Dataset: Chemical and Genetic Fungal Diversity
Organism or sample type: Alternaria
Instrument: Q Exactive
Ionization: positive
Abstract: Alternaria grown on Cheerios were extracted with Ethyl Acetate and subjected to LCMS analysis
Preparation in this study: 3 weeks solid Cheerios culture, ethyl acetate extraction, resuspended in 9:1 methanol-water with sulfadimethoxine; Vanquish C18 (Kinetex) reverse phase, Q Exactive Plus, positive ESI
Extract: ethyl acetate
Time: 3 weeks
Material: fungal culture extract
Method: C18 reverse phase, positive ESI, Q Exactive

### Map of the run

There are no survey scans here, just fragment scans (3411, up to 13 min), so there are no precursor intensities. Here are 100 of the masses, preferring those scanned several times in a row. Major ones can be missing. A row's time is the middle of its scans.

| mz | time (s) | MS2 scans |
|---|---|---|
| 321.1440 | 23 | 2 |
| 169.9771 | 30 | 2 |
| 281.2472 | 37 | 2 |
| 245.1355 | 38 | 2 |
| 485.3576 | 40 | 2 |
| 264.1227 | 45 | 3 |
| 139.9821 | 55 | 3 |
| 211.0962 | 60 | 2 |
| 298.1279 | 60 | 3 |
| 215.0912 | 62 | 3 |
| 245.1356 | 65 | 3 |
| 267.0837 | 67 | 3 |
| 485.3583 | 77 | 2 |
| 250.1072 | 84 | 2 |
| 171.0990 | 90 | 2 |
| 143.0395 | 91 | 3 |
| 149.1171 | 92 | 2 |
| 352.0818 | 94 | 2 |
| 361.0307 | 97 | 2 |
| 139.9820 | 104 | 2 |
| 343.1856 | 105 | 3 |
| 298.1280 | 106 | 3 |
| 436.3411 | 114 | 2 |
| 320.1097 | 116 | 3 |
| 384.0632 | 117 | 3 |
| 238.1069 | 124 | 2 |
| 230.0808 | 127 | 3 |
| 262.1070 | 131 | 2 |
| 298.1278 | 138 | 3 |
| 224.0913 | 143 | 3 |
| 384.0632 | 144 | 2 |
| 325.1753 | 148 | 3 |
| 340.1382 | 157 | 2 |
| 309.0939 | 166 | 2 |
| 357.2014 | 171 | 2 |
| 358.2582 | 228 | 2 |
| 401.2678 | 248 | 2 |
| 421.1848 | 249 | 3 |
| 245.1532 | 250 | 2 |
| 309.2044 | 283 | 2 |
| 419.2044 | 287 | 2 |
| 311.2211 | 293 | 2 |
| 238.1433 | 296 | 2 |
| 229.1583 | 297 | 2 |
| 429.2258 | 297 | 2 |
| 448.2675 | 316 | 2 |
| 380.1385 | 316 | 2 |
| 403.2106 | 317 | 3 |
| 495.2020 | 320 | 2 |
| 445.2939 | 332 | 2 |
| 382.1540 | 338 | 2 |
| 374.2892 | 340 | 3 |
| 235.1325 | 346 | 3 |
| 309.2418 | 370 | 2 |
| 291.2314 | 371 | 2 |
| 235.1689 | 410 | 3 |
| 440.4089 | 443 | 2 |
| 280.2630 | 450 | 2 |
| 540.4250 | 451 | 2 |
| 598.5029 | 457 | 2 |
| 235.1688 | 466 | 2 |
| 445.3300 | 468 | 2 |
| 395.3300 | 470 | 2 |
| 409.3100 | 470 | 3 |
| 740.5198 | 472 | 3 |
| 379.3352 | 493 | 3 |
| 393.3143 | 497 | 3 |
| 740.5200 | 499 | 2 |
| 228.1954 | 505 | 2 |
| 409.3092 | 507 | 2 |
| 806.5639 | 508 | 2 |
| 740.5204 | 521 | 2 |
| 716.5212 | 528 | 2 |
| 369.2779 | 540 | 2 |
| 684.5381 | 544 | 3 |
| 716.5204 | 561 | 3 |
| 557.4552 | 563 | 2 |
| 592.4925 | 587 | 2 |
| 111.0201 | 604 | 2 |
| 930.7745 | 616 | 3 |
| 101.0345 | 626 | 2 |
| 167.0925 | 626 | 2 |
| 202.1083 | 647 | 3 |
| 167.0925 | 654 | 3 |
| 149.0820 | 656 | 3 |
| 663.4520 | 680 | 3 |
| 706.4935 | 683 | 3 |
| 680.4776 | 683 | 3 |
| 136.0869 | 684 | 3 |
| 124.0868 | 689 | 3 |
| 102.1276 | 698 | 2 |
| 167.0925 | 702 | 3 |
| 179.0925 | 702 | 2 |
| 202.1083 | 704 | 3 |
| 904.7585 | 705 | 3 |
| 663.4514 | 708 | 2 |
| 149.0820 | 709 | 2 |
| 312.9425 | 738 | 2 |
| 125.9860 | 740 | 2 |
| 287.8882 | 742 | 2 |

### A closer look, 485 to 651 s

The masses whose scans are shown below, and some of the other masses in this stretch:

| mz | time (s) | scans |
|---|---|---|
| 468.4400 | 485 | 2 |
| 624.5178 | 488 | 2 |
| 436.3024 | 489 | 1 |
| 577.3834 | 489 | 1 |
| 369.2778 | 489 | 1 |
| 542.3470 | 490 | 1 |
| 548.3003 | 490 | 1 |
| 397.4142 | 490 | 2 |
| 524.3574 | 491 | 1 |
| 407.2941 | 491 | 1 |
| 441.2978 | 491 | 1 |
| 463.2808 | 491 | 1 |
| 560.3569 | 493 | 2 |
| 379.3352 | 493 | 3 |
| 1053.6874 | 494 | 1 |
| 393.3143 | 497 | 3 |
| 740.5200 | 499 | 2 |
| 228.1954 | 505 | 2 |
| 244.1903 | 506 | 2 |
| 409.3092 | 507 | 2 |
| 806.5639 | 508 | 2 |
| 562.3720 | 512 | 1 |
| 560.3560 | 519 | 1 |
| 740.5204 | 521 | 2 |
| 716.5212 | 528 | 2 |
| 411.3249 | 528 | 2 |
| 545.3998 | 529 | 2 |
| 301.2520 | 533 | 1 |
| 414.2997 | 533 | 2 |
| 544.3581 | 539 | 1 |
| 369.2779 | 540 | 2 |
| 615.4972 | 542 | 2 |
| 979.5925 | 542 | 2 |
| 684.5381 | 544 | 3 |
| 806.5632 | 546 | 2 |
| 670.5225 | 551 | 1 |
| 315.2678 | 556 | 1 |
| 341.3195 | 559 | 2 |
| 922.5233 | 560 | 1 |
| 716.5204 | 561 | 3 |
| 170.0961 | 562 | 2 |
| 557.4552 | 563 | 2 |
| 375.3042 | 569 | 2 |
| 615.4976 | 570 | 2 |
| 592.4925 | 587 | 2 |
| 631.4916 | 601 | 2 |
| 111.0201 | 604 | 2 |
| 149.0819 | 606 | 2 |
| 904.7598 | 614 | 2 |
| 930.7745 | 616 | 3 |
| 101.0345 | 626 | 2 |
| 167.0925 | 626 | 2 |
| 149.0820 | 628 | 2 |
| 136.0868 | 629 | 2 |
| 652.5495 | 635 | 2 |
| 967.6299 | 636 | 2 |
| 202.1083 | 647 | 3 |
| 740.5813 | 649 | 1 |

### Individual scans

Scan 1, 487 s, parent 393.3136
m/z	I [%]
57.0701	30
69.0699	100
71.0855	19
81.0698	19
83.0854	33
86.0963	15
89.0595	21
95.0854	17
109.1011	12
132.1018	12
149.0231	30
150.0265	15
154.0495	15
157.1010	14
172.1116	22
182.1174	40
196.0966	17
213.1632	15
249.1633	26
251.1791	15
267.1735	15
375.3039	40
Neutral losses: H2O to 375.3039. By mass alone: 172.1116 C12H14N+, 89.0595 C4H9O2+, 83.0854 C6H11+, 69.0699 C5H9+, 57.0701 C4H9+. Possible markers: 89.0595 (polyethylene glycol unit). Formula candidates: C20H45N2O3S+, score 0.13.

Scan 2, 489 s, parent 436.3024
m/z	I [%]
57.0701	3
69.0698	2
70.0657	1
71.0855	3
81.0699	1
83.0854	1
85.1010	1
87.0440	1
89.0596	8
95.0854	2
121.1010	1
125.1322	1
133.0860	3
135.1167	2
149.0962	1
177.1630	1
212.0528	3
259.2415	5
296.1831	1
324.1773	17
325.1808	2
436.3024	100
Ion formula probably C23H43NNaO5+. This ion alone may not settle the call. Confidence 0.70.

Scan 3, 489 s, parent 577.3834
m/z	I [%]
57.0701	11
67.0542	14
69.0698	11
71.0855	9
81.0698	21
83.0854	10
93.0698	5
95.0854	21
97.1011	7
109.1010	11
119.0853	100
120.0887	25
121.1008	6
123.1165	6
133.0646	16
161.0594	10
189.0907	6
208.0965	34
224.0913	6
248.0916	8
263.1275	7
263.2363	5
Fragment formulas: 208.0965 C11H14NO3+, 119.0853 C9H11+. Likely formula C32H49NO7 ([M+NH4]+, ion C32H53N2O7+). Confidence 0.90.

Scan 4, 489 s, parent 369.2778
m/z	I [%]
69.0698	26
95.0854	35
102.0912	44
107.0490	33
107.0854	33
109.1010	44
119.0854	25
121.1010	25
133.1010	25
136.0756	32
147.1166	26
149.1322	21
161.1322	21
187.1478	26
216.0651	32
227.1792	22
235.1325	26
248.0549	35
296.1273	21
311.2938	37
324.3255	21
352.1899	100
Fragments: 147.1166 C11H15+, 109.1010 C8H13+, 107.0854 C8H11+, 107.0490 C7H7O+, 95.0854 C7H11+, 69.0698 C5H9+. Ion formula probably C25H37O2+. Confidence 0.63.

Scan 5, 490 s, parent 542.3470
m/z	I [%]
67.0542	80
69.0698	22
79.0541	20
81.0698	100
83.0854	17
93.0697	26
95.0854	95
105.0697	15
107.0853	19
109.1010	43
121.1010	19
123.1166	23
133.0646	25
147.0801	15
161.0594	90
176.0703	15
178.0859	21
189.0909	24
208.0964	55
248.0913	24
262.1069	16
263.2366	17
Appears at about the same time as scan 3, and the two masses fit one molecule, C32H49NO7, as [M+NH4]+ there and [M+H-H2O]+ here. The ion is then C32H48NO6+.

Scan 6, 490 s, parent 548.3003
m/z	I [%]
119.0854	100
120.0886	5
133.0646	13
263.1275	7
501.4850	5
Formula candidates: C33H42NO6+, score 0.71. Under C33H42NO6+: assigned product ions: 263.1275 C15H19O4+, 133.0646 C9H9O+, 119.0854 C9H11+.

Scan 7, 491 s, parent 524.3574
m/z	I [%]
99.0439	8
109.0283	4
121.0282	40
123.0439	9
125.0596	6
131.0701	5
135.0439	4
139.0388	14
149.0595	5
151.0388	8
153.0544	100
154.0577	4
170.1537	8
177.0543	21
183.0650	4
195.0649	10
Peaks explained: 195.0649 C10H11O4+, 177.0543 C10H9O3+, 153.0544 C8H9O3+, 139.0388 C7H7O3+, 123.0439 C7H7O2+, 121.0282 C7H5O2+. Likely formula C29H46O7 ([M+NH4]+, ion C29H50NO7+). Confidence 0.81.

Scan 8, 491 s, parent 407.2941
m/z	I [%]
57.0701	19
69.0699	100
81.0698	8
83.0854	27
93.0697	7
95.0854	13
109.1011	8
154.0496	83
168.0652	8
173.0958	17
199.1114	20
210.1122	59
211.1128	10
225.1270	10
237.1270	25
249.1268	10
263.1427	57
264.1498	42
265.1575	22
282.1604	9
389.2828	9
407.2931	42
The ion is C28H39O2+. A better scan would help confirm this. Confidence 0.95.

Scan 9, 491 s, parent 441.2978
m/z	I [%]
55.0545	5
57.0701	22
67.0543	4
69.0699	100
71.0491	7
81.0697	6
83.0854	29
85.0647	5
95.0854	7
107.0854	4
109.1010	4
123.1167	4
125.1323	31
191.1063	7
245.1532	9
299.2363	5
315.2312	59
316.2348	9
Assigned product ions: 315.2312 C21H31O2+, 245.1532 C16H21O2+, 125.1323 C9H17+, 83.0854 C6H11+, 69.0699 C5H9+, 57.0701 C4H9+. Likely formula C28H40O4 ([M+H]+, ion C28H41O4+). Confidence 0.75.
Ranked candidates for C28H40O4 [M+H]+:
  Jiangxienone, CC(C)C(C)C=CC(C)C1CCC2C(=CC(=O)OC3(C)CCC=CC3=O)C(=O)CCC21C 16%
  not listed 84%

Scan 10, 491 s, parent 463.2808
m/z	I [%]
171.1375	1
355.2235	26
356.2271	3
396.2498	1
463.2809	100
Appears at about the same time as scan 9, and the two masses fit one molecule, C28H40O4, as [M+H]+ there and [M+Na]+ here. So this ion is probably C28H40NaO4+.
Ranked candidates for C28H40O4 [M+Na]+:
  Jiangxienone, CC(C)C(C)C=CC(C)C1CCC2C(=CC(=O)OC3(C)CCC=CC3=O)C(=O)CCC21C 48%
  not listed 52%

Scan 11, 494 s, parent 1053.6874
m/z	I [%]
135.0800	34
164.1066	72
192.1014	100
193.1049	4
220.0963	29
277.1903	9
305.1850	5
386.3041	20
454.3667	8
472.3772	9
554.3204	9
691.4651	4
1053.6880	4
By mass alone: 164.1066 C10H14NO+, 135.0800 C9H11O+.

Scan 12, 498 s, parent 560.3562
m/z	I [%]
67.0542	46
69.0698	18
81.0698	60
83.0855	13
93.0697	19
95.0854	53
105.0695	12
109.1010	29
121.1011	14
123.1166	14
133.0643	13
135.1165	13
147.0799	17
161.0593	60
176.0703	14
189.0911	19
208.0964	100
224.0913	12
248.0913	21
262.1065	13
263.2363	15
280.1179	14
Elutes with scan 3, and together they fit one molecule, C32H49NO7, as [M+NH4]+ there and [M+H]+ here. The ion is then C32H50NO7+.

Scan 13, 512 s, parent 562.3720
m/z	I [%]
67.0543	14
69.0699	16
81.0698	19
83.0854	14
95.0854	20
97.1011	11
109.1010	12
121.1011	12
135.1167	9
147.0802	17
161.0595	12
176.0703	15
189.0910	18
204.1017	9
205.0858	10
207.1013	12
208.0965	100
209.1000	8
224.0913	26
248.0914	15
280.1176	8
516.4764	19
Peaks explained: 224.0913 C11H14NO4+, 208.0965 C11H14NO3+, 95.0854 C7H11+. The ion is C32H52NO7+. Confidence 0.98.

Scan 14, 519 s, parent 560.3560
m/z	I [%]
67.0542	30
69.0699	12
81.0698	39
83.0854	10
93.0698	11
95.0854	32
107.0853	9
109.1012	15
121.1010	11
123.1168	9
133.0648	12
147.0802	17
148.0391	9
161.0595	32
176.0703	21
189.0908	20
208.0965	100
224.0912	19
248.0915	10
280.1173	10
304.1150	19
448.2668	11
Fragment formulas: 208.0965 C11H14NO3+, 95.0854 C7H11+, 81.0698 C6H9+. The ion is C32H50NO7+. Confidence 0.93.

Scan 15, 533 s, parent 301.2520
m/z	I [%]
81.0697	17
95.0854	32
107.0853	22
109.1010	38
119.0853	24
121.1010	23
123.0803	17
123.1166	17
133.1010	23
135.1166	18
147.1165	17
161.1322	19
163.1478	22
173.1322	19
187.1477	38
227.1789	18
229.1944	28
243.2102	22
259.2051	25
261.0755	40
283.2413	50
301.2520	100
Peaks explained: 283.2413 C21H31+, 187.1477 C14H19+. The ion is C21H33O+. Confidence 0.99.

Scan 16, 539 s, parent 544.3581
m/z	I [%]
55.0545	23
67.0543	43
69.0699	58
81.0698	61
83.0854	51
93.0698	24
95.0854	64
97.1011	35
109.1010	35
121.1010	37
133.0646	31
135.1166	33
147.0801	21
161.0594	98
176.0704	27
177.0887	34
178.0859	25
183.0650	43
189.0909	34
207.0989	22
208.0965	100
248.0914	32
By mass alone: 95.0854 C7H11+, 83.0854 C6H11+, 81.0698 C6H9+, 69.0699 C5H9+, 67.0543 C5H7+.

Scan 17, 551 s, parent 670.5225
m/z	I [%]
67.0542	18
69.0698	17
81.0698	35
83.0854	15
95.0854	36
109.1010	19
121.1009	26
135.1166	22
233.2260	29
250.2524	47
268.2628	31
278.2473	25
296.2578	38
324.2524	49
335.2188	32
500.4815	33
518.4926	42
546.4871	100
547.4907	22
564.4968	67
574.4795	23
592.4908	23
Likely formula C38H71NO8 ([M+H]+, ion C38H72NO8+). Confidence 0.97. Class: Carboxylic acids and derivatives.

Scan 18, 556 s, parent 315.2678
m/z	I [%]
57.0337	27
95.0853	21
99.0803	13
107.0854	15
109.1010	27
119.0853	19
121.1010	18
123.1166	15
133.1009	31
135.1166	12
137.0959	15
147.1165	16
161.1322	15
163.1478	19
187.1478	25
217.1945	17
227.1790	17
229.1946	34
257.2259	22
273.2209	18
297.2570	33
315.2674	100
Assigned product ions: 297.2570 C22H33+, 229.1946 C17H25+, 187.1478 C14H19+, 133.1009 C10H13+, 109.1010 C8H13+, 57.0337 C3H5O+. The ion is C22H35O+. Confidence 0.99.
Ranked candidates for C22H34O [M+H]+:
  C=CC1(C)CC=C2C(CCC3C(C)(C(=O)CC)CCCC23C)C1 12%
  not listed 88%

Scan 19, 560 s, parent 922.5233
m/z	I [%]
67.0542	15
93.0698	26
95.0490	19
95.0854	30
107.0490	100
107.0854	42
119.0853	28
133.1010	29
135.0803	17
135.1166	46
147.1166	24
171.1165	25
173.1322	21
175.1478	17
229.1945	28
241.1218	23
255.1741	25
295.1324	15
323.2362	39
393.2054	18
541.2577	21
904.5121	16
Neutral losses: H2O to 904.5121. By mass alone: 135.1166 C10H15+, 133.1010 C10H13+, 107.0854 C8H11+, 107.0490 C7H7O+, 95.0854 C7H11+.

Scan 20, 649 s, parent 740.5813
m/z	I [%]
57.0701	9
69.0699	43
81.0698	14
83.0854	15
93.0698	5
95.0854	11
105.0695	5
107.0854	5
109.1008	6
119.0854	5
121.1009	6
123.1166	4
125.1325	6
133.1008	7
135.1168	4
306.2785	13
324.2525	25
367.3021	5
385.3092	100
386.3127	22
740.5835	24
Fragment formulas: 385.3092 C26H41O2+, 324.2525 C19H34NO3+, 306.2785 C20H36NO+, 83.0854 C6H11+, 81.0698 C6H9+, 69.0699 C5H9+. Ion formula probably C46H78NO6+. Confidence 0.85.

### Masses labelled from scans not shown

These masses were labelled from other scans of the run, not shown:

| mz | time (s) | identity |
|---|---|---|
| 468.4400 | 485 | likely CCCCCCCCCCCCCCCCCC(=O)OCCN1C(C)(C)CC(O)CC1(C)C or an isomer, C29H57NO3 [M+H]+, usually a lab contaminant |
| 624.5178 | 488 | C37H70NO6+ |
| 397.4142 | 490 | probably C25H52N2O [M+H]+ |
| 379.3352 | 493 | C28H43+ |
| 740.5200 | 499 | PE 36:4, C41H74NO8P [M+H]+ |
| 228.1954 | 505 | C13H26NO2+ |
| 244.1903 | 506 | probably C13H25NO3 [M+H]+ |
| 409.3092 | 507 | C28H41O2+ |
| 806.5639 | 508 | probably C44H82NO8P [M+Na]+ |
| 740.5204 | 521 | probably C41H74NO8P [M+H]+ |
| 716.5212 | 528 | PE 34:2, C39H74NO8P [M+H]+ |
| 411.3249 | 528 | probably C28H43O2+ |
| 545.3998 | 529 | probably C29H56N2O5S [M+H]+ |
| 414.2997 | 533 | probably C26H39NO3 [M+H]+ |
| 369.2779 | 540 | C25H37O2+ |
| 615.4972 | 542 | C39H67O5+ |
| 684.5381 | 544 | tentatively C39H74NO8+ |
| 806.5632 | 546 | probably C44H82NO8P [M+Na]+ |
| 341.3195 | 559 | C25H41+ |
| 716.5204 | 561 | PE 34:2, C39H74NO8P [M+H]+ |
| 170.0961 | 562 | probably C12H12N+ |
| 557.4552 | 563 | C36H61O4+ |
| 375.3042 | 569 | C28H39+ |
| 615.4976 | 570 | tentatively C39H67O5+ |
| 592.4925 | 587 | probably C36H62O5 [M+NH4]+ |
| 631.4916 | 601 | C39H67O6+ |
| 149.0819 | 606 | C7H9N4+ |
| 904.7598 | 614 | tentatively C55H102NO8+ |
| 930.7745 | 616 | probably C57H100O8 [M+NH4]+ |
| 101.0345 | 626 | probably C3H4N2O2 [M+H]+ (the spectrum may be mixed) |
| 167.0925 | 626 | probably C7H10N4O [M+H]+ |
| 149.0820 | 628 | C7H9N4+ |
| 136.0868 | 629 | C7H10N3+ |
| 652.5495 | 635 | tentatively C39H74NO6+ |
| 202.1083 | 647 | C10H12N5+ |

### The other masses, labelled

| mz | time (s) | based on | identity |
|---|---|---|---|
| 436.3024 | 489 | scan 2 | tentatively C23H43NNaO5+ |
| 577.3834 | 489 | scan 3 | probably C32H49NO7 [M+NH4]+ |
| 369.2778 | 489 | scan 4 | tentatively C25H37O2+ |
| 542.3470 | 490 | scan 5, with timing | probably [M+H-H2O]+ of the molecule that gives 577.3834 (C32H49NO7) |
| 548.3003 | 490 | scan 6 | unknown |
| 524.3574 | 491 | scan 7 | probably C29H46O7 [M+NH4]+ |
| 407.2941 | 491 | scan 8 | probably C28H39O2+ |
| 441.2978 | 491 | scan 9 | probably C28H40O4 [M+H]+ |
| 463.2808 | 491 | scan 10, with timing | probably [M+Na]+ of the molecule that gives 441.2978 (C28H40O4) |
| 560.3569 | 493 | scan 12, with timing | probably [M+H]+ of the molecule that gives 577.3834 (C32H49NO7) |
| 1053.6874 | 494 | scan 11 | unknown |
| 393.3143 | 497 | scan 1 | unknown |
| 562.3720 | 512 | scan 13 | C32H52NO7+ |
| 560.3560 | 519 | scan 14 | C32H50NO7+ |
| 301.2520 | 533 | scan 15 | C21H33O+ |
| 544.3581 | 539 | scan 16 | unknown |
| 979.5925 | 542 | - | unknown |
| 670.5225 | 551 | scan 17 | probably C38H71NO8 [M+H]+ |
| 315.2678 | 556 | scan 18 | C22H35O+ |
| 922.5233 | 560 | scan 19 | unknown |
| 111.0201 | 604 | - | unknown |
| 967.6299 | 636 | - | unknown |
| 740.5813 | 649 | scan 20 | tentatively C46H78NO6+ |

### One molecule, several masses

- At 489 s, 3 masses probably come from one molecule, C32H49NO7: 577.3834 [M+NH4]+, 560.3569 [M+H]+ and 542.3470 [M+H-H2O]+.
- At 491 s, 2 masses probably come from one molecule, C28H40O4: 441.2978 [M+H]+ and 463.2808 [M+Na]+.